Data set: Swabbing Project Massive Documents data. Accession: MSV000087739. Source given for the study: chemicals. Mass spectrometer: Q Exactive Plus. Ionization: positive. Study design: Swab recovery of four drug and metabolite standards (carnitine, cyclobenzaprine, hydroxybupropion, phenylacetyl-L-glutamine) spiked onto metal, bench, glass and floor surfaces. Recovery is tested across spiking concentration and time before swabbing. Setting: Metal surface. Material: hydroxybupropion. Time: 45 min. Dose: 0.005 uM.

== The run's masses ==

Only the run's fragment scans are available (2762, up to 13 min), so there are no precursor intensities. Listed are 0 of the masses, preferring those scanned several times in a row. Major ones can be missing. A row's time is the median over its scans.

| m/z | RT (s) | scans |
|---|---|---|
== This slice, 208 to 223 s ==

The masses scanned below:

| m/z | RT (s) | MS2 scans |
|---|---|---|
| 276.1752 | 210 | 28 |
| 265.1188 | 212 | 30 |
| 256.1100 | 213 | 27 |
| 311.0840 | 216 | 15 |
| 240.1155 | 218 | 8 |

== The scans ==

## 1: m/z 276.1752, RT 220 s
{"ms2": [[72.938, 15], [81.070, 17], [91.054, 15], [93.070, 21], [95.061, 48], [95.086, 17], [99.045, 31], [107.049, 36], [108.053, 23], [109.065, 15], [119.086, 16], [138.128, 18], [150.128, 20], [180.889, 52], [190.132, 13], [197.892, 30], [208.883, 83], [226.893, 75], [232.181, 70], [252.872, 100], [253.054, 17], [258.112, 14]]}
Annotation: Fragments with one fitting formula: 138.128 C9H16N+, 119.086 C9H11+, 95.086 C7H11+, 93.070 C7H9+, 91.054 C7H7+, 81.070 C6H9+. Commonly read as 91.054 (benzyl or tropylium), though other structures fit.

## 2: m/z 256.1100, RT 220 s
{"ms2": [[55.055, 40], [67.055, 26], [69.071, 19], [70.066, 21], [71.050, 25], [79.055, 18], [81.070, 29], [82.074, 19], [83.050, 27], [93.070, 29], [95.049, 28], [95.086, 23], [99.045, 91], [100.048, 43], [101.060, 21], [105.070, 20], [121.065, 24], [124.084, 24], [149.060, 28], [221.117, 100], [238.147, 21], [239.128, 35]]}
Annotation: Fragments with one fitting formula: 105.070 C8H9+, 95.086 C7H11+, 93.070 C7H9+, 83.050 C5H7O+, 81.070 C6H9+, 79.055 C6H7+, 71.050 C4H7O+, 70.066 C4H8N+, 69.071 C5H9+, 67.055 C5H7+, 55.055 C4H7+. Commonly read as 70.066 (proline immonium), though other structures fit.

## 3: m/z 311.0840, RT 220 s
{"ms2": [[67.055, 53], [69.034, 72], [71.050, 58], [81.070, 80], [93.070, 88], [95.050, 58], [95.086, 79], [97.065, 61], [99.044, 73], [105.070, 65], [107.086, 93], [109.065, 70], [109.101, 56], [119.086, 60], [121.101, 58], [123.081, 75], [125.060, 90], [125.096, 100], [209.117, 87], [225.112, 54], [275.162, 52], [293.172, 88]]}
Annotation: Likely Sulfadimethoxine, COc1cc(NS(=O)(=O)c2ccc(N)cc2)nc(OC)n1 or a close isomer (C12H14N4O4S, [M+H]+). This scan alone may not settle the call. (p = 0.78).
Fragment ions:
  67.055 C5H7+
  69.034 C4H5O+
  71.050 C4H7O+
  81.070 C6H9+
  93.070 C7H9+
  95.050 C6H7O+
  95.086 C7H11+
  97.065 C6H9O+
  99.044 C5H7O2+
  105.070 C8H9+
  107.086 C8H11+
  109.065 C7H9O+
  109.101 C8H13+
  119.086 C9H11+
  121.101 C9H13+
  123.081 C8H11O+
  125.060 C7H9O2+
  125.096 C8H13O+
  209.117 C10H15N3O2+•
  225.112 C10H15N3O3+•
Chance of each structure for C12H14N4O4S [M+H]+:
  Sulfadimethoxine, COc1cc(NS(=O)(=O)c2ccc(N)cc2)nc(OC)n1 35%
  Sulfadoxine, COc1ncnc(NS(=O)(=O)c2ccc(N)cc2)c1OC 7%
  sulphamoprine, COc1cc(OC)nc(NS(=O)(=O)c2ccc(N)cc2)n1 5%
  not listed 53%

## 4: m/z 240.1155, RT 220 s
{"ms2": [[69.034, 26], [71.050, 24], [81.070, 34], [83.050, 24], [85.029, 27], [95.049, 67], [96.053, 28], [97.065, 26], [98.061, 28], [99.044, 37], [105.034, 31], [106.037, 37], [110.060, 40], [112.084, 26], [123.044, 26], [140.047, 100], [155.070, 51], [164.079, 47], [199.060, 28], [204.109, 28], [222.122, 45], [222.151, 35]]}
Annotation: Fragments with one fitting formula: 98.061 C5H8NO+, 83.050 C5H7O+, 81.070 C6H9+, 71.050 C4H7O+, 69.034 C4H5O+.

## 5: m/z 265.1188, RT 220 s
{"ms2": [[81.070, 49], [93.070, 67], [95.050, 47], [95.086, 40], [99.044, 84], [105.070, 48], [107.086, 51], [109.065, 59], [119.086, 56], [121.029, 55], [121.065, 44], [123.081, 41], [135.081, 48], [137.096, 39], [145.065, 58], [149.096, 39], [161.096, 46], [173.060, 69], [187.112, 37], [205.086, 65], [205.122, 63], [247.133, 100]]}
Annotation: Tentative composition C13H17N2O4+. (p = 0.60).
Fragment ions:
  81.070 C6H9+
  93.070 C7H9+
  95.050 C6H7O+
  95.086 C7H11+
  99.044 C5H7O2+
  105.070 C8H9+
  107.086 C8H11+
  109.065 C7H9O+
  119.086 C9H11+
  121.029 C7H5O2+
  121.065 C8H9O+
  123.081 C8H11O+
  135.081 C9H11O+
  137.096 C9H13O+
  145.065 C10H9O+
  149.096 C10H13O+
  161.096 C11H13O+
  173.060 C11H9O2+ (loss of C2H8N2O2)
  205.086 C12H13O3+ (loss of CH4N2O)

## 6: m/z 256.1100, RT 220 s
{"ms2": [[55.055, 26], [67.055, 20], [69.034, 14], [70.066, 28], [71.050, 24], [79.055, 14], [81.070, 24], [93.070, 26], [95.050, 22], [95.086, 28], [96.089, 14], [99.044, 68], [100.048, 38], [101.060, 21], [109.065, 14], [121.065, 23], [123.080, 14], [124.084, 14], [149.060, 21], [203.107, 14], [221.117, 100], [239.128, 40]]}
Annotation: Fragments with one fitting formula: 95.086 C7H11+, 93.070 C7H9+, 81.070 C6H9+, 79.055 C6H7+, 71.050 C4H7O+, 70.066 C4H8N+, 69.034 C4H5O+, 67.055 C5H7+, 55.055 C4H7+. Commonly read as 70.066 (proline immonium), though other structures fit.

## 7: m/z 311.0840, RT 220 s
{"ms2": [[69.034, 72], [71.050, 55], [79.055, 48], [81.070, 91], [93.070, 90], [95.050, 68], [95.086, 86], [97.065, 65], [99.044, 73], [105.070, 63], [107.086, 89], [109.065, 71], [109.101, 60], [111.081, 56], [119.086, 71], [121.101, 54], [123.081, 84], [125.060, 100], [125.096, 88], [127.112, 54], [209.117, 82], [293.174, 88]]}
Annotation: Likely Sulfadimethoxine, COc1cc(NS(=O)(=O)c2ccc(N)cc2)nc(OC)n1 or a close isomer (C12H14N4O4S, [M+H]+). This scan alone may not settle the call. (p = 0.75).
Fragment ions:
  69.034 C4H5O+
  71.050 C4H7O+
  79.055 C6H7+
  81.070 C6H9+
  93.070 C7H9+
  95.050 C6H7O+
  95.086 C7H11+
  97.065 C6H9O+
  99.044 C5H7O2+
  105.070 C8H9+
  107.086 C8H11+
  109.065 C7H9O+
  109.101 C8H13+
  111.081 C7H11O+
  119.086 C9H11+
  121.101 C9H13+
  123.081 C8H11O+
  125.060 C7H9O2+
  125.096 C8H13O+
  209.117 C10H15N3O2+•
Chance of each structure for C12H14N4O4S [M+H]+:
  Sulfadimethoxine, COc1cc(NS(=O)(=O)c2ccc(N)cc2)nc(OC)n1 31%
  Sulfadoxine, COc1ncnc(NS(=O)(=O)c2ccc(N)cc2)c1OC 6%
  sulphamoprine, COc1cc(OC)nc(NS(=O)(=O)c2ccc(N)cc2)n1 5%
  not listed 58%

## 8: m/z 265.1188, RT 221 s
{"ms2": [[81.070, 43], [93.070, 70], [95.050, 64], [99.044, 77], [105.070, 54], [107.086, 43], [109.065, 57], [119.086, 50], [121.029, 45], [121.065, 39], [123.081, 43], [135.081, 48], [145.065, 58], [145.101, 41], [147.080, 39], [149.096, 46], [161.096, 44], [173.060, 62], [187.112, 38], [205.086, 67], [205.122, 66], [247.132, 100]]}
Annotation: Tentative composition C13H17N2O4+. (p = 0.60).
Fragment ions:
  81.070 C6H9+
  93.070 C7H9+
  95.050 C6H7O+
  99.044 C5H7O2+
  105.070 C8H9+
  107.086 C8H11+
  109.065 C7H9O+
  119.086 C9H11+
  121.029 C7H5O2+
  121.065 C8H9O+
  123.081 C8H11O+
  135.081 C9H11O+
  145.065 C10H9O+
  145.101 C11H13+
  147.080 C10H11O+
  149.096 C10H13O+
  161.096 C11H13O+
  173.060 C11H9O2+ (loss of C2H8N2O2)
  205.086 C12H13O3+ (loss of CH4N2O)

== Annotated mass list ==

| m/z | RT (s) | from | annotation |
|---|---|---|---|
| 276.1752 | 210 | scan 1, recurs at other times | not assigned (perhaps background, or a peak's tail) |
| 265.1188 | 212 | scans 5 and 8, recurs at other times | tentatively C13H17N2O4+ (perhaps background, or a peak's tail) |
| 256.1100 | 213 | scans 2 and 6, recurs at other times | not assigned (perhaps background, or a peak's tail) |
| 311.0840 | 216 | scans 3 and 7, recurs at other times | likely Sulfadimethoxine or an isomer, C12H14N4O4S [M+H]+, often an added standard (perhaps background, or a peak's tail) |
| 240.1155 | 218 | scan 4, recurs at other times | not assigned (perhaps background, or a peak's tail) |